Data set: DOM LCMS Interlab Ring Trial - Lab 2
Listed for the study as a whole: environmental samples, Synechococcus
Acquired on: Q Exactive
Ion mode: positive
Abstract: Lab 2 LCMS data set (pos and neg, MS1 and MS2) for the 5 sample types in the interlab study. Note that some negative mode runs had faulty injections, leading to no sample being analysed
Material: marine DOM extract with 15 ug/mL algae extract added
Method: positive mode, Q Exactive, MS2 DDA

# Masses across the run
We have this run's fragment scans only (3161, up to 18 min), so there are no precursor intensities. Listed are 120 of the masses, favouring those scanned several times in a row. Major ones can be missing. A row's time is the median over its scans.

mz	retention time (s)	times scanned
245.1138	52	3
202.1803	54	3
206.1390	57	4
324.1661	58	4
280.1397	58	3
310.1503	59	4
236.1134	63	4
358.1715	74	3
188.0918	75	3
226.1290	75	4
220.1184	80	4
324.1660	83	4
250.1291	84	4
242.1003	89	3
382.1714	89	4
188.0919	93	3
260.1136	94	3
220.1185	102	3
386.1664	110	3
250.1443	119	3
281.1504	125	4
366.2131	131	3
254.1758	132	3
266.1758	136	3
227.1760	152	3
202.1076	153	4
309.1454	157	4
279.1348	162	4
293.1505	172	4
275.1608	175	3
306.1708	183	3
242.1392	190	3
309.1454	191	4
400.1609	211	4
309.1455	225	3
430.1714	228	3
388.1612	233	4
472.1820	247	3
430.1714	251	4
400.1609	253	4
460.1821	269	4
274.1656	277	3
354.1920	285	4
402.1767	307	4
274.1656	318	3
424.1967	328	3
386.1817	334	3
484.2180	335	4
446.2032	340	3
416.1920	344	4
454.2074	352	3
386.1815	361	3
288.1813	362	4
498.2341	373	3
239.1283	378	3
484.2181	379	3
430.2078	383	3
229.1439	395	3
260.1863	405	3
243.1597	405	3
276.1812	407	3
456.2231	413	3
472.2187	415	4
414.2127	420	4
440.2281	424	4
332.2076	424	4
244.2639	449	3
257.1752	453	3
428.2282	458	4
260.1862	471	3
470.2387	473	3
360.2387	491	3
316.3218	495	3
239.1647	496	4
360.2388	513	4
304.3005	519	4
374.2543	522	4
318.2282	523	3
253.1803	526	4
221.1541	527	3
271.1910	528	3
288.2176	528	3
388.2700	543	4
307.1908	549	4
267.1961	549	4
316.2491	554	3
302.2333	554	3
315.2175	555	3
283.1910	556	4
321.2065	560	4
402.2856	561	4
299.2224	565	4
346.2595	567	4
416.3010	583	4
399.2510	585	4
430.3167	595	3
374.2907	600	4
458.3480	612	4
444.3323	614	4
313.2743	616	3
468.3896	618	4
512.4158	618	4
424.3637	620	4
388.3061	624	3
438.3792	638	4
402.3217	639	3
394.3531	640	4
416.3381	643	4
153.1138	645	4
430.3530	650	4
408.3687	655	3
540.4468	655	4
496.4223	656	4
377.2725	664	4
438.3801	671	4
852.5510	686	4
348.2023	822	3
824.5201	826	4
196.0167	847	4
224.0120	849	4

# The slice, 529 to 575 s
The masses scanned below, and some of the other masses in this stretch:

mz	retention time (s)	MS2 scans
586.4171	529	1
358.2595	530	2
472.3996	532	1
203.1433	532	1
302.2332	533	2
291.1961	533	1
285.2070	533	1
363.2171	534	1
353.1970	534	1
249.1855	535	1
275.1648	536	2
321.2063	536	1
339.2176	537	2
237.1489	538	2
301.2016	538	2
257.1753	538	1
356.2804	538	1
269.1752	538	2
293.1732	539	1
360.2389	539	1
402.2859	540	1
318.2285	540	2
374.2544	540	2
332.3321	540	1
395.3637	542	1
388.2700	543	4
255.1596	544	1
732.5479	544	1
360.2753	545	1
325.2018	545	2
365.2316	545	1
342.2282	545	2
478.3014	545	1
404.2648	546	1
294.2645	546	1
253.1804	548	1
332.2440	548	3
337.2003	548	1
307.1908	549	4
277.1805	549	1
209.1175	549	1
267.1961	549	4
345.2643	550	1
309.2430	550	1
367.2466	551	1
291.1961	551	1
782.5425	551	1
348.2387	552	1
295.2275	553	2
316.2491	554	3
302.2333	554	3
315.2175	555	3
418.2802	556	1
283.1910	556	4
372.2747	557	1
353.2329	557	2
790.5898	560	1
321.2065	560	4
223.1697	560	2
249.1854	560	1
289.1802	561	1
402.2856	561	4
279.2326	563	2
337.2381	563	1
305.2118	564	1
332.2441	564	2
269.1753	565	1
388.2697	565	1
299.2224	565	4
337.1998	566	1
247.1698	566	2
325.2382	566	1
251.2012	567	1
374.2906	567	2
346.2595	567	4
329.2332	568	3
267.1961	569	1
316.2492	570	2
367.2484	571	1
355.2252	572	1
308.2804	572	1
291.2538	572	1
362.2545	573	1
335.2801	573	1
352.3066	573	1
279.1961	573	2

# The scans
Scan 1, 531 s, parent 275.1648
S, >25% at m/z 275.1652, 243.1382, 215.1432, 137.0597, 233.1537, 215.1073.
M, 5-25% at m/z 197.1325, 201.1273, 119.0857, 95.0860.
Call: Ion formula C17H23O3+; adduct and structure open. Estimated probability 0.99.
Fragment ions:
- 275.1652 = C17H23O3+ (precursor)
- 243.1382 = C16H19O2+
- 233.1537 = C15H21O2+
- 215.1432 = C15H19O+
- 215.1073 = C14H15O2+
- 201.1273 = C14H17O+
- 197.1325 = C15H17+
- 137.0597 = C8H9O2+
- 119.0857 = C9H11+
- 95.0860 = C7H11+

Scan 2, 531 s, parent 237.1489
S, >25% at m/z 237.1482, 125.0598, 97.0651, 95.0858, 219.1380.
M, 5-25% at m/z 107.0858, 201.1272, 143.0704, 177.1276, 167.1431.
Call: Ion formula C14H21O3+; adduct and structure open. Possibly formed in the source. Estimated probability 1.00.
Fragment ions:
- 237.1482 = C14H21O3+ (precursor)
- 219.1380 = C14H19O2+
- 201.1272 = C14H17O+
- 177.1276 = C12H17O+
- 167.1431 = C11H19O+
- 143.0704 = C7H11O3+
- 125.0598 = C7H9O2+
- 107.0858 = C8H11+
- 97.0651 = C6H9O+
- 95.0858 = C7H11+

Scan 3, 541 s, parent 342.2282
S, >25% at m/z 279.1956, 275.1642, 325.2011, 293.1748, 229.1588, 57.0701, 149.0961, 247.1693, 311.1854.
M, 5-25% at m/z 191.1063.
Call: Ion C18H32NO5+, likely [M+NH4]+ of C18H28O5; structure open. Estimated probability 0.99.
Fragment ions:
- 325.2011 = C18H29O5+
- 311.1854 = C17H27O5+
- 293.1748 = C17H25O4+
- 279.1956 = C17H27O3+
- 275.1642 = C17H23O3+
- 247.1693 = C16H23O2+
- 229.1588 = C16H21O+
- 149.0961 = C10H13O+
- 57.0701 = C4H9+

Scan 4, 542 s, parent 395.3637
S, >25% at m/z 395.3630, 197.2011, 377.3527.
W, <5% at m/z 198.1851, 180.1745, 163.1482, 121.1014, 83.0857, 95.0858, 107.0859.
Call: Ion formula probably C24H47N2O2+. Estimated probability 0.78.
Fragment ions:
- 395.3630 = C24H47N2O2+ (precursor)
- 377.3527 = C24H45N2O+
- 198.1851 = C12H24NO+
- 197.2011 = C12H25N2+
- 180.1745 = C12H22N+

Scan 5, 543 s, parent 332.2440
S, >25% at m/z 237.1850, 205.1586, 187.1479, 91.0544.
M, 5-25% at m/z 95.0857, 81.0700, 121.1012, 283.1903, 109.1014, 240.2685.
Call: Ion formula C17H34NO5+; adduct and structure open. Estimated probability 1.00.
Fragment ions:
- 283.1903 = C16H27O4+
- 237.1850 = C15H25O2+
- 205.1586 = C14H21O+
- 187.1479 = C14H19+
- 121.1012 = C9H13+
- 109.1014 = C8H13+
- 95.0857 = C7H11+
- 91.0544 = C7H7+
- 81.0700 = C6H9+

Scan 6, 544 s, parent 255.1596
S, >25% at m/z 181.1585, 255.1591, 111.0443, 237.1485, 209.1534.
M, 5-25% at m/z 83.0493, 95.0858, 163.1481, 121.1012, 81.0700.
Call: Ion formula C14H23O4+; adduct and structure open. Estimated probability 1.00.
Fragment ions:
- 255.1591 = C14H23O4+ (precursor)
- 237.1485 = C14H21O3+
- 209.1534 = C13H21O2+
- 181.1585 = C12H21O+
- 163.1481 = C12H19+
- 121.1012 = C9H13+
- 111.0443 = C6H7O2+
- 95.0858 = C7H11+
- 83.0493 = C5H7O+
- 81.0700 = C6H9+

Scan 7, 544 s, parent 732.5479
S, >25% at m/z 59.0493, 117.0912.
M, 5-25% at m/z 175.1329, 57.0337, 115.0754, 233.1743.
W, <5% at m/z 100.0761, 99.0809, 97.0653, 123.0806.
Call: C36H74O13, seen as [M+NH4]+; assigned to PPG (12), CC(O)COC(C)COC(C)COC(C)COC(C)COC(C)COC(C)COC(C)COC(C)COC(C)COC(C)COC(C)CO. Estimated probability 0.95. Class: Organooxygen compounds.
Ranked candidates for C36H74O13 [M+NH4]+:
- PPG (12), CC(O)COC(C)COC(C)COC(C)COC(C)COC(C)COC(C)COC(C)COC(C)COC(C)COC(C)COC(C)CO (0.95)
- something else (0.05)
Fragment ions:
- 233.1743 = C12H25O4+
- 175.1329 = C9H19O3+
- 117.0912 = C6H13O2+
- 115.0754 = C6H11O2+
- 59.0493 = C3H7O+
- 57.0337 = C3H5O+

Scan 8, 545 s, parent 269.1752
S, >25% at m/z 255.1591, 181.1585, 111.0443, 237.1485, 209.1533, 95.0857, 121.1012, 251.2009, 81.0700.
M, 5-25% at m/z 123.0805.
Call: Ion formula C15H25O4+; adduct and structure open. Estimated probability 1.00.
Fragment ions:
- 255.1591 = C14H23O4+
- 237.1485 = C14H21O3+
- 209.1533 = C13H21O2+
- 181.1585 = C12H21O+
- 121.1012 = C9H13+
- 111.0443 = C6H7O2+
- 95.0857 = C7H11+
- 81.0700 = C6H9+

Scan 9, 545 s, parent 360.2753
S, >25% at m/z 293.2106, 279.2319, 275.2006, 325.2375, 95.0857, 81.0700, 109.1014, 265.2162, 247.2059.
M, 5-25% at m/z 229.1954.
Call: Ion formula C19H38NO5+; adduct and structure open. Estimated probability 1.00.
Fragment ions:
- 325.2375 = C19H33O4+
- 293.2106 = C18H29O3+
- 279.2319 = C18H31O2+
- 275.2006 = C18H27O2+
- 265.2162 = C17H29O2+
- 247.2059 = C17H27O+
- 229.1954 = C17H25+
- 109.1014 = C8H13+
- 95.0857 = C7H11+
- 81.0700 = C6H9+

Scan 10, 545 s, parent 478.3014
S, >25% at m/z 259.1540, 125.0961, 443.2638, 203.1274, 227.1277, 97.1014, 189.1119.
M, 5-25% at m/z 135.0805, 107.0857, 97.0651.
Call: Ion formula probably C23H44NO9+.
Fragment ions:
- 443.2638 = C23H39O8+
- 259.1540 = C13H23O5+
- 227.1277 = C12H19O4+
- 203.1274 = C10H19O4+
- 189.1119 = C9H17O4+
- 135.0805 = C9H11O+
- 125.0961 = C8H13O+
- 107.0857 = C8H11+
- 97.1014 = C7H13+
- 97.0651 = C6H9O+

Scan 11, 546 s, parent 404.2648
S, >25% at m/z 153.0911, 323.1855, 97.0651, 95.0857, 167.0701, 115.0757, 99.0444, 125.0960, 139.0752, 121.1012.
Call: Ion C20H38NO7+, likely [M+NH4]+ of C20H34O7; structure open. Estimated probability 0.94.
Fragment ions:
- 323.1855 = C18H27O5+
- 167.0701 = C9H11O3+
- 153.0911 = C9H13O2+
- 139.0752 = C8H11O2+
- 125.0960 = C8H13O+
- 121.1012 = C9H13+
- 115.0757 = C6H11O2+
- 99.0444 = C5H7O2+
- 97.0651 = C6H9O+
- 95.0857 = C7H11+

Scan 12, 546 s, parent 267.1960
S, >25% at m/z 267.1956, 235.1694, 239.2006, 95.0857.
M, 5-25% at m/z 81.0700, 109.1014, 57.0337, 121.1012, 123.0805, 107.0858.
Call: Ion formula C16H27O3+; adduct and structure open. Estimated probability 1.00.
Fragment ions:
- 267.1956 = C16H27O3+ (precursor)
- 239.2006 = C15H27O2+
- 235.1694 = C15H23O2+
- 121.1012 = C9H13+
- 109.1014 = C8H13+
- 107.0858 = C8H11+
- 95.0857 = C7H11+
- 81.0700 = C6H9+
- 57.0337 = C3H5O+

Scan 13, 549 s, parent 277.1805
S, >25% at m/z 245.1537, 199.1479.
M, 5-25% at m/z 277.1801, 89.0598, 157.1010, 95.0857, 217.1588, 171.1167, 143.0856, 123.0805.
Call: Ion formula C17H25O3+; adduct and structure open. Estimated probability 1.00.
Fragment ions:
- 277.1801 = C17H25O3+ (precursor)
- 245.1537 = C16H21O2+
- 217.1588 = C15H21O+
- 199.1479 = C15H19+
- 171.1167 = C13H15+
- 157.1010 = C12H13+
- 143.0856 = C11H11+
- 95.0857 = C7H11+

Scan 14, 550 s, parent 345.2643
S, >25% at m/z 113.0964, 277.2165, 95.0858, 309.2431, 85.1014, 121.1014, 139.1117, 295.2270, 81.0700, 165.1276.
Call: A weak lead: FA 18:1;O3 methyl ester, C19H36O5, [M+H]+. Estimated probability 0.53.
Fragment ions:
- 309.2431 = C19H33O3+
- 295.2270 = C18H31O3+
- 277.2165 = C18H29O2+
- 165.1276 = C11H17O+
- 139.1117 = C9H15O+
- 121.1014 = C9H13+
- 113.0964 = C7H13O+
- 95.0858 = C7H11+
- 85.1014 = C6H13+
- 81.0700 = C6H9+

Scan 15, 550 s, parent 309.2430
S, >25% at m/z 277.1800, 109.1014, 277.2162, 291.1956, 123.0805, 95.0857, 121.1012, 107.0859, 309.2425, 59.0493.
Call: Elutes with scan 14, and the two masses fit one molecule, C19H36O5, as [M+H]+ there and [M+H-2H2O]+ here. The ion is then C19H33O3+.
Fragment ions:
- 309.2425 = C19H33O3+ (precursor)
- 277.2162 = C18H29O2+
- 121.1012 = C9H13+
- 109.1014 = C8H13+
- 107.0859 = C8H11+
- 95.0857 = C7H11+
- 59.0493 = C3H7O+

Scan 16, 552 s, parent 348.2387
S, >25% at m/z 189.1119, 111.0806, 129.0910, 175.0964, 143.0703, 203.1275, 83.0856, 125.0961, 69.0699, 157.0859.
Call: Ion C17H34NO6+, likely [M+NH4]+ of C17H30O6; structure open. Estimated probability 0.74.
Fragment ions:
- 203.1275 = C10H19O4+
- 189.1119 = C9H17O4+
- 175.0964 = C8H15O4+
- 157.0859 = C8H13O3+
- 143.0703 = C7H11O3+
- 129.0910 = C7H13O2+
- 125.0961 = C8H13O+
- 111.0806 = C7H11O+
- 83.0856 = C6H11+
- 69.0699 = C5H9+

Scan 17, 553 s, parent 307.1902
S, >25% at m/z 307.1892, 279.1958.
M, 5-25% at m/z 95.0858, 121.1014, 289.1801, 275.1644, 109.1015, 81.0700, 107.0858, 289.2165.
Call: This mass peaks at the same time as that of scan 3, and the two masses fit one molecule, C18H28O5, as [M+NH4]+ there and [M+H-H2O]+ here. The ion is then C18H27O4+.
Fragment ions:
- 307.1892 = C18H27O4+ (precursor)
- 289.1801 = C18H25O3+
- 279.1958 = C17H27O3+
- 275.1644 = C17H23O3+
- 121.1014 = C9H13+
- 109.1015 = C8H13+
- 107.0858 = C8H11+
- 95.0858 = C7H11+
- 81.0700 = C6H9+

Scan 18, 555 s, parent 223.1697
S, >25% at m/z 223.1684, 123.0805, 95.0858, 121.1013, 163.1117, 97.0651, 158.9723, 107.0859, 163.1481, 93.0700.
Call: Ion formula C14H23O2+; adduct and structure open. Estimated probability 1.00.
Fragment ions:
- 223.1684 = C14H23O2+ (precursor)
- 163.1481 = C12H19+
- 163.1117 = C11H15O+
- 121.1013 = C9H13+
- 107.0859 = C8H11+
- 97.0651 = C6H9O+
- 95.0858 = C7H11+
- 93.0700 = C7H9+

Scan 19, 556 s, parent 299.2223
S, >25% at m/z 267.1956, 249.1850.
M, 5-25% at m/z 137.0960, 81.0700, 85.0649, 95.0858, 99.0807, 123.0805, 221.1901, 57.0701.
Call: Ion C17H31O4+, likely [M+H]+ of C17H30O4; structure open. Estimated probability 0.98.
Fragment ions:
- 267.1956 = C16H27O3+
- 249.1850 = C16H25O2+
- 221.1901 = C15H25O+
- 137.0960 = C9H13O+
- 99.0807 = C6H11O+
- 95.0858 = C7H11+
- 85.0649 = C5H9O+
- 81.0700 = C6H9+
- 57.0701 = C4H9+

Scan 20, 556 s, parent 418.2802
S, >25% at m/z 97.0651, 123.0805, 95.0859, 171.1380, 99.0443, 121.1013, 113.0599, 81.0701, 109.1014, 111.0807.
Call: Ion C21H40NO7+, likely [M+NH4]+ of C21H36O7; structure open. Estimated probability 0.88.
Fragment ions:
- 171.1380 = C10H19O2+
- 121.1013 = C9H13+
- 113.0599 = C6H9O2+
- 111.0807 = C7H11O+
- 109.1014 = C8H13+
- 99.0443 = C5H7O2+
- 97.0651 = C6H9O+
- 95.0859 = C7H11+
- 81.0701 = C6H9+

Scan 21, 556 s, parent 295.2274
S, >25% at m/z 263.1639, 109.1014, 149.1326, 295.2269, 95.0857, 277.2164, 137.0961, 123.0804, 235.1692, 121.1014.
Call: Ion formula C18H31O3+; adduct and structure open. Estimated probability 1.00.
Fragment ions:
- 295.2269 = C18H31O3+ (precursor)
- 277.2164 = C18H29O2+
- 235.1692 = C15H23O2+
- 149.1326 = C11H17+
- 137.0961 = C9H13O+
- 121.1014 = C9H13+
- 109.1014 = C8H13+
- 95.0857 = C7H11+

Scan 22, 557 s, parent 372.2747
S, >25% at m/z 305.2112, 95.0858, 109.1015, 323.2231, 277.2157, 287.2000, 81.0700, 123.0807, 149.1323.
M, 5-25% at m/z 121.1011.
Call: Ion formula C20H38NO5+; adduct and structure open. Estimated probability 1.00.
Fragment ions:
- 323.2231 = C19H31O4+
- 305.2112 = C19H29O3+
- 287.2000 = C19H27O2+
- 277.2157 = C18H29O2+
- 149.1323 = C11H17+
- 121.1011 = C9H13+
- 109.1015 = C8H13+
- 95.0858 = C7H11+
- 81.0700 = C6H9+

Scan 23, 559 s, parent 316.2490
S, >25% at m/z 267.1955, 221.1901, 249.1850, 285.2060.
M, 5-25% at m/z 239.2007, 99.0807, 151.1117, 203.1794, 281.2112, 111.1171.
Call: Ion formula C17H34NO4+; adduct and structure open. Estimated probability 1.00.
Fragment ions:
- 285.2060 = C16H29O4+
- 281.2112 = C17H29O3+
- 267.1955 = C16H27O3+
- 249.1850 = C16H25O2+
- 239.2007 = C15H27O2+
- 221.1901 = C15H25O+
- 203.1794 = C15H23+
- 151.1117 = C10H15O+
- 111.1171 = C8H15+
- 99.0807 = C6H11O+

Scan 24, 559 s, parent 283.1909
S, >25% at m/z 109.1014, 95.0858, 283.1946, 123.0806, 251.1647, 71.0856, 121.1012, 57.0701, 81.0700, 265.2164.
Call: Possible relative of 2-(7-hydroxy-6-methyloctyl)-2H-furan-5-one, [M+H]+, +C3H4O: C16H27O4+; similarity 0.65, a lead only. Candidate ion formulas, none certain: C16H27O4+, score 0.84. Top candidate: [M+H]+ of C16H26O4. If C16H27O4+: fragment formulas: 251.1647 C15H23O3+, 121.1012 C9H13+, 109.1014 C8H13+, 95.0858 C7H11+, 81.0700 C6H9+, 71.0856 C5H11+, 57.0701 C4H9+. Neutral losses: CH4O to 251.1647.

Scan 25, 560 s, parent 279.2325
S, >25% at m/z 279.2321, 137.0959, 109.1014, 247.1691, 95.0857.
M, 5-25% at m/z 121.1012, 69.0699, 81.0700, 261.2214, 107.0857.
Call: Ion formula C18H31O2+; adduct and structure open. Estimated probability 0.99.
Fragment ions:
- 279.2321 = C18H31O2+ (precursor)
- 261.2214 = C18H29O+
- 137.0959 = C9H13O+
- 121.1012 = C9H13+
- 109.1014 = C8H13+
- 107.0857 = C8H11+
- 95.0857 = C7H11+
- 81.0700 = C6H9+
- 69.0699 = C5H9+

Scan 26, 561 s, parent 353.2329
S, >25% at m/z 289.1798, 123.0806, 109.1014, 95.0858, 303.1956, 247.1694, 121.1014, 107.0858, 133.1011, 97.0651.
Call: Ion formula C20H33O5+; adduct and structure open. Estimated probability 1.00.
Fragment ions:
- 303.1956 = C19H27O3+
- 289.1798 = C18H25O3+
- 247.1694 = C16H23O2+
- 133.1011 = C10H13+
- 121.1014 = C9H13+
- 109.1014 = C8H13+
- 107.0858 = C8H11+
- 97.0651 = C6H9O+
- 95.0858 = C7H11+

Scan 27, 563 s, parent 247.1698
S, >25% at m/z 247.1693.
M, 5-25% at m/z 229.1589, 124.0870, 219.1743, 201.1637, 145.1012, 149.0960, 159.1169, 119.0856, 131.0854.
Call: Ion formula C16H23O2+; adduct and structure open. Estimated probability 1.00.
Fragment ions:
- 247.1693 = C16H23O2+ (precursor)
- 229.1589 = C16H21O+
- 219.1743 = C15H23O+
- 201.1637 = C15H21+
- 159.1169 = C12H15+
- 149.0960 = C10H13O+
- 145.1012 = C11H13+
- 131.0854 = C10H11+
- 119.0856 = C9H11+

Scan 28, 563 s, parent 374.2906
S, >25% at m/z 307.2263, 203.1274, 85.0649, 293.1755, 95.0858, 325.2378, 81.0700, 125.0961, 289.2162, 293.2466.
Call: Ion C20H40NO5+, likely [M+NH4]+ of C20H36O5; structure open. Estimated probability 0.93.
Fragment ions:
- 325.2378 = C19H33O4+
- 307.2263 = C19H31O3+
- 289.2162 = C19H29O2+
- 203.1274 = C10H19O4+
- 125.0961 = C8H13O+
- 95.0858 = C7H11+
- 85.0649 = C5H9O+
- 81.0700 = C6H9+

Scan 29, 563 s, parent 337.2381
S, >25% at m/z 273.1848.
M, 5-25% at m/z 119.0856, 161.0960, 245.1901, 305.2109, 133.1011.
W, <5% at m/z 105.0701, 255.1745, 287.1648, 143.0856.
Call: Ion formula C20H33O4+; adduct and structure open. Estimated probability 1.00.
Fragment ions:
- 305.2109 = C19H29O3+
- 273.1848 = C18H25O2+
- 255.1745 = C18H23O+
- 245.1901 = C17H25O+
- 161.0960 = C11H13O+
- 133.1011 = C10H13+
- 119.0856 = C9H11+
- 105.0701 = C8H9+

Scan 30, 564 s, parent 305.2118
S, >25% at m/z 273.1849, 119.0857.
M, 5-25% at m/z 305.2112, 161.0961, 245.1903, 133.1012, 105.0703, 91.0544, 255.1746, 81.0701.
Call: Ion formula C19H29O3+; adduct and structure open. Estimated probability 1.00.
Fragment ions:
- 305.2112 = C19H29O3+ (precursor)
- 273.1849 = C18H25O2+
- 255.1746 = C18H23O+
- 245.1903 = C17H25O+
- 161.0961 = C11H13O+
- 133.1012 = C10H13+
- 119.0857 = C9H11+
- 105.0703 = C8H9+
- 91.0544 = C7H7+
- 81.0701 = C6H9+

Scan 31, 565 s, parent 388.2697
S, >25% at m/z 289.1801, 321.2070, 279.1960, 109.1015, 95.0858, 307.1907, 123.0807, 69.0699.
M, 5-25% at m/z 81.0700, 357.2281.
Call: Ion C20H38NO6+, likely [M+NH4]+ of C20H34O6; structure open. Estimated probability 0.94.
Fragment ions:
- 357.2281 = C19H33O6+
- 321.2070 = C19H29O4+
- 307.1907 = C18H27O4+
- 289.1801 = C18H25O3+
- 279.1960 = C17H27O3+
- 109.1015 = C8H13+
- 95.0858 = C7H11+
- 81.0700 = C6H9+
- 69.0699 = C5H9+

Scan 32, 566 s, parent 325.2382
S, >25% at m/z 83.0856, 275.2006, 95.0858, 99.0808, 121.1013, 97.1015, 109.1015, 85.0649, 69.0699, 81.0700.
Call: Ion formula C19H33O4+; adduct and structure open. Estimated probability 1.00.
Fragment ions:
- 275.2006 = C18H27O2+
- 121.1013 = C9H13+
- 109.1015 = C8H13+
- 99.0808 = C6H11O+
- 97.1015 = C7H13+
- 95.0858 = C7H11+
- 85.0649 = C5H9O+
- 83.0856 = C6H11+
- 81.0700 = C6H9+
- 69.0699 = C5H9+

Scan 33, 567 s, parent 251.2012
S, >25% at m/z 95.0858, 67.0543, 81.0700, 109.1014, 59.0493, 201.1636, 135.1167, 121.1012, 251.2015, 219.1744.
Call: Ion formula C16H27O2+; adduct and structure open. Estimated probability 1.00.
Fragment ions:
- 251.2015 = C16H27O2+ (precursor)
- 219.1744 = C15H23O+
- 201.1636 = C15H21+
- 135.1167 = C10H15+
- 121.1012 = C9H13+
- 109.1014 = C8H13+
- 95.0858 = C7H11+
- 81.0700 = C6H9+
- 67.0543 = C5H7+
- 59.0493 = C3H7O+

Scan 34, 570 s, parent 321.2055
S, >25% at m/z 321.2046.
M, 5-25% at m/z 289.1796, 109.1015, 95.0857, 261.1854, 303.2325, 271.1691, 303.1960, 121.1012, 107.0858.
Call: Ion formula C19H29O4+; adduct and structure open. Estimated probability 1.00.
Fragment ions:
- 321.2046 = C19H29O4+ (precursor)
- 303.1960 = C19H27O3+
- 289.1796 = C18H25O3+
- 271.1691 = C18H23O2+
- 261.1854 = C17H25O2+
- 121.1012 = C9H13+
- 109.1015 = C8H13+
- 107.0858 = C8H11+
- 95.0857 = C7H11+

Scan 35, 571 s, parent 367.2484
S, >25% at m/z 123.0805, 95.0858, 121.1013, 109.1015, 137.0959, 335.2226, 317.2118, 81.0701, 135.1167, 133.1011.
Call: Ion formula probably C21H35O5+. Estimated probability 0.79.
Fragment ions:
- 335.2226 = C20H31O4+
- 317.2118 = C20H29O3+
- 137.0959 = C9H13O+
- 135.1167 = C10H15+
- 133.1011 = C10H13+
- 121.1013 = C9H13+
- 109.1015 = C8H13+
- 95.0858 = C7H11+
- 81.0701 = C6H9+

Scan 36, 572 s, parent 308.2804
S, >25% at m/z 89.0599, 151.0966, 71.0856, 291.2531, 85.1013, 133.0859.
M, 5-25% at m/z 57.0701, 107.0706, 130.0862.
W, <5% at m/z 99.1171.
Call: Ion C16H38NO4+, likely [M+NH4]+ of C16H34O4; structure open. Estimated probability 0.97.
Ranked candidates for C16H34O4 [M+NH4]+:
- 2-[2-(2-decoxyethoxy)ethoxy]ethanol, CCCCCCCCCCOCCOCCOCCO (0.49)
- 2-[2-[2-(8-methylnonoxy)ethoxy]ethoxy]ethanol, CC(C)CCCCCCCOCCOCCOCCO (0.14)
- 2-[2-[2-(3-methylnonoxy)ethoxy]ethoxy]ethanol, CCCCCCC(C)CCOCCOCCOCCO (0.06)
- 2-[2-[2-(7-methylnonoxy)ethoxy]ethoxy]ethanol, CCC(C)CCCCCCOCCOCCOCCO (0.04)
- something else (0.27)
Fragment ions:
- 291.2531 = C16H35O4+
- 151.0966 = C6H15O4+
- 107.0706 = C4H11O3+
- 85.1013 = C6H13+
- 71.0856 = C5H11+
- 57.0701 = C4H9+

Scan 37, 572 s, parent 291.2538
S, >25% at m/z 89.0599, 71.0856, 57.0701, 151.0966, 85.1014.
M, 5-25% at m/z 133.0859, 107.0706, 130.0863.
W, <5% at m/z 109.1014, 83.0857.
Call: Elutes with scan 36, and the two masses fit one molecule, C16H34O4, as [M+NH4]+ there and [M+H]+ here. Tentatively 2-[2-(2-decoxyethoxy)ethoxy]ethanol, CCCCCCCCCCOCCOCCOCCO or a related isomer (C16H34O4, [M+H]+). Estimated probability 0.53. Class: Organooxygen compounds.
Fragment ions:
- 151.0966 = C6H15O4+
- 107.0706 = C4H11O3+
- 85.1014 = C6H13+
- 71.0856 = C5H11+
- 57.0701 = C4H9+

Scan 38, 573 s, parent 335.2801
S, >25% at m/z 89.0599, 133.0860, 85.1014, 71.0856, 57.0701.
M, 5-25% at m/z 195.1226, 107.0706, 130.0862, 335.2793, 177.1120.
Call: Tentatively 2-[2-[2-(2-decoxyethoxy)ethoxy]ethoxy]ethanol, CCCCCCCCCCOCCOCCOCCOCCO or a related isomer (C18H38O5, [M+H]+). Estimated probability 0.67. Class: Organooxygen compounds.
Fragment ions:
- 335.2793 = C18H39O5+ (precursor)
- 195.1226 = C8H19O5+
- 107.0706 = C4H11O3+
- 85.1014 = C6H13+
- 71.0856 = C5H11+
- 57.0701 = C4H9+

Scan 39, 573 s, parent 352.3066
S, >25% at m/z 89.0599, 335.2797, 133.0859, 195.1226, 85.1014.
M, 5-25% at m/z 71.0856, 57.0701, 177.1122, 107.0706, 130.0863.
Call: Elutes with scan 38, and together they fit one molecule, C18H38O5, as [M+H]+ there and [M+NH4]+ here. The ion is then C18H42NO5+.
Ranked candidates for C18H38O5 [M+NH4]+:
- 2-[2-[2-(2-decoxyethoxy)ethoxy]ethoxy]ethanol, CCCCCCCCCCOCCOCCOCCOCCO (0.37)
- 2-[2-[2-[2-(8-methylnonoxy)ethoxy]ethoxy]ethoxy]ethanol, CC(C)CCCCCCCOCCOCCOCCOCCO (0.05)
- something else (0.58)
Fragment ions:
- 335.2797 = C18H39O5+
- 195.1226 = C8H19O5+
- 107.0706 = C4H11O3+
- 85.1014 = C6H13+
- 71.0856 = C5H11+
- 57.0701 = C4H9+

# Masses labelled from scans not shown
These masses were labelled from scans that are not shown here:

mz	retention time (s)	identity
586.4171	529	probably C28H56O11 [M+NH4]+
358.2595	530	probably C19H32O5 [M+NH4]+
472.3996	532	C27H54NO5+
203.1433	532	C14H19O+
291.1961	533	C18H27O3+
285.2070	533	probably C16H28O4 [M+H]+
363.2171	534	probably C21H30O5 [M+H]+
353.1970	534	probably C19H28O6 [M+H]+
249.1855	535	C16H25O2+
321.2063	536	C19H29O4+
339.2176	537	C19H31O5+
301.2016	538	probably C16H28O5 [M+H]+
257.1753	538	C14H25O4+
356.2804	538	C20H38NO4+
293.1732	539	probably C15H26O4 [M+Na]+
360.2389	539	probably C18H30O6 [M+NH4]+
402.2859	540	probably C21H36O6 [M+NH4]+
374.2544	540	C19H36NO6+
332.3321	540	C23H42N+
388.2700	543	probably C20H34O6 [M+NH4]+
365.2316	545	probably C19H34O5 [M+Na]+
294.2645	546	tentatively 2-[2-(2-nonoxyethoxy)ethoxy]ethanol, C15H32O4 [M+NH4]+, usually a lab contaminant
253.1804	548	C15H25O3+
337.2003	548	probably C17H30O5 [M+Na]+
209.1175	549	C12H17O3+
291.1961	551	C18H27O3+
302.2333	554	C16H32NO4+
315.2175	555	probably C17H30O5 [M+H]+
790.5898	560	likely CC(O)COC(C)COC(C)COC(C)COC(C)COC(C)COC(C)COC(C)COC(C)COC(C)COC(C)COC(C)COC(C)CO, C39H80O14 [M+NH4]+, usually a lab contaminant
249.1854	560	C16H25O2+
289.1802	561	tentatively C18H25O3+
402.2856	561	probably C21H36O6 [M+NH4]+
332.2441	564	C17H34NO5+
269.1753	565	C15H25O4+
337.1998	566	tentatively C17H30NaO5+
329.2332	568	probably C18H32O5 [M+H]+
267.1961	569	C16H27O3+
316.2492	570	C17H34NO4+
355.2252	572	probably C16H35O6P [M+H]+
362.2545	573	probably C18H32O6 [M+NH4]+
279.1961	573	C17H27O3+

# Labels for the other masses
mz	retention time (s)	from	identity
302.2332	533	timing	probably [M+NH4]+ of the molecule that gives 285.2070 (C16H28O4)
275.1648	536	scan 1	C17H23O3+
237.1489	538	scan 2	C14H21O3+
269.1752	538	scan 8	C15H25O4+
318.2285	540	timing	probably [M+NH4]+ of the molecule that gives 301.2016 (C16H28O5)
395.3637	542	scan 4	tentatively C24H47N2O2+
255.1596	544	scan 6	C14H23O4+
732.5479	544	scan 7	PPG (12), C36H74O13 [M+NH4]+, usually a lab contaminant
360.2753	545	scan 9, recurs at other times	C19H38NO5+ (perhaps background, or a peak's tail)
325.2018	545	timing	probably [M+H]+ of the molecule that gives 342.2282 (C18H28O5)
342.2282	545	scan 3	probably C18H28O5 [M+NH4]+
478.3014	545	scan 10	tentatively C23H44NO9+
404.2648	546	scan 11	probably C20H34O7 [M+NH4]+
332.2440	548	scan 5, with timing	probably [M+NH4]+ of the molecule that gives 337.2003 (C17H30O5)
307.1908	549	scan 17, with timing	probably [M+H-H2O]+ of the molecule that gives 342.2282 (C18H28O5)
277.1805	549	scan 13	C17H25O3+
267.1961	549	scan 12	C16H27O3+
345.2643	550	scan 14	tentatively FA 18:1;O3 methyl ester, C19H36O5 [M+H]+
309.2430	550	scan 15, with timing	probably [M+H-2H2O]+ of the molecule that gives 345.2643 (tentatively FA 18:1;O3 methyl ester)
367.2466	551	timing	probably [M+Na]+ of the molecule that gives 345.2643 (tentatively FA 18:1;O3 methyl ester)
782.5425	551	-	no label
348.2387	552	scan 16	probably C17H30O6 [M+NH4]+
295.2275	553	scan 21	C18H31O3+
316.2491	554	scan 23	C17H34NO4+
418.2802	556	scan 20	probably C21H36O7 [M+NH4]+
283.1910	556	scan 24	no label
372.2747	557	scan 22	C20H38NO5+
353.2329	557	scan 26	C20H33O5+
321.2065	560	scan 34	C19H29O4+
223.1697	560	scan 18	C14H23O2+
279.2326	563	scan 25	C18H31O2+
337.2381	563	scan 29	C20H33O4+
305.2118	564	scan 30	C19H29O3+
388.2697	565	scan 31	probably C20H34O6 [M+NH4]+
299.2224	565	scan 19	probably C17H30O4 [M+H]+
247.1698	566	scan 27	C16H23O2+
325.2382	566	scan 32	C19H33O4+
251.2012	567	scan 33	C16H27O2+
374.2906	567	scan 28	probably C20H36O5 [M+NH4]+
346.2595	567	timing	probably [M+NH4]+ of the molecule that gives 329.2332 (C18H32O5)
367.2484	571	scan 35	tentatively C21H35O5+
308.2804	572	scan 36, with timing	probably [M+NH4]+ of the molecule that gives 291.2538 (tentatively 2-[2-(2-decoxyethoxy)ethoxy]ethanol or an isomer), usually a lab contaminant
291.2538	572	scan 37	tentatively 2-[2-(2-decoxyethoxy)ethoxy]ethanol or an isomer, C16H34O4 [M+H]+, usually a lab contaminant
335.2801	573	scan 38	tentatively 2-[2-[2-(2-decoxyethoxy)ethoxy]ethoxy]ethanol or an isomer, C18H38O5 [M+H]+, usually a lab contaminant
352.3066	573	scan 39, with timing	probably [M+NH4]+ of the molecule that gives 335.2801 (C18H38O5), usually a lab contaminant

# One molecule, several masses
- At 533 s, 2 masses probably come from one molecule, C16H28O4: 285.2070 [M+H]+ and 302.2332 [M+NH4]+.
- At 538 s, 2 masses probably come from one molecule, C16H28O5: 301.2016 [M+H]+ and 318.2285 [M+NH4]+.
- At 545 s, 3 masses probably come from one molecule, C18H28O5: 342.2282 [M+NH4]+, 325.2018 [M+H]+ and 307.1908 [M+H-H2O]+.
- At 548 s, 2 masses probably come from one molecule, C17H30O5: 337.2003 [M+Na]+ and 332.2440 [M+NH4]+.
- At 550 s, 3 masses probably come from one molecule, tentatively FA 18:1;O3 methyl ester (C19H36O5): 345.2643 [M+H]+, 367.2466 [M+Na]+ and 309.2430 [M+H-2H2O]+.
- At 568 s, 2 masses probably come from one molecule, C18H32O5: 329.2332 [M+H]+ and 346.2595 [M+NH4]+.
- At 572 s, 2 masses probably come from one molecule, tentatively 2-[2-(2-decoxyethoxy)ethoxy]ethanol or an isomer (C16H34O4), usually a lab contaminant: 291.2538 [M+H]+ and 308.2804 [M+NH4]+.
- At 573 s, 2 masses probably come from one molecule, tentatively 2-[2-[2-(2-decoxyethoxy)ethoxy]ethoxy]ethanol or an isomer (C18H38O5), usually a lab contaminant: 335.2801 [M+H]+ and 352.3066 [M+NH4]+.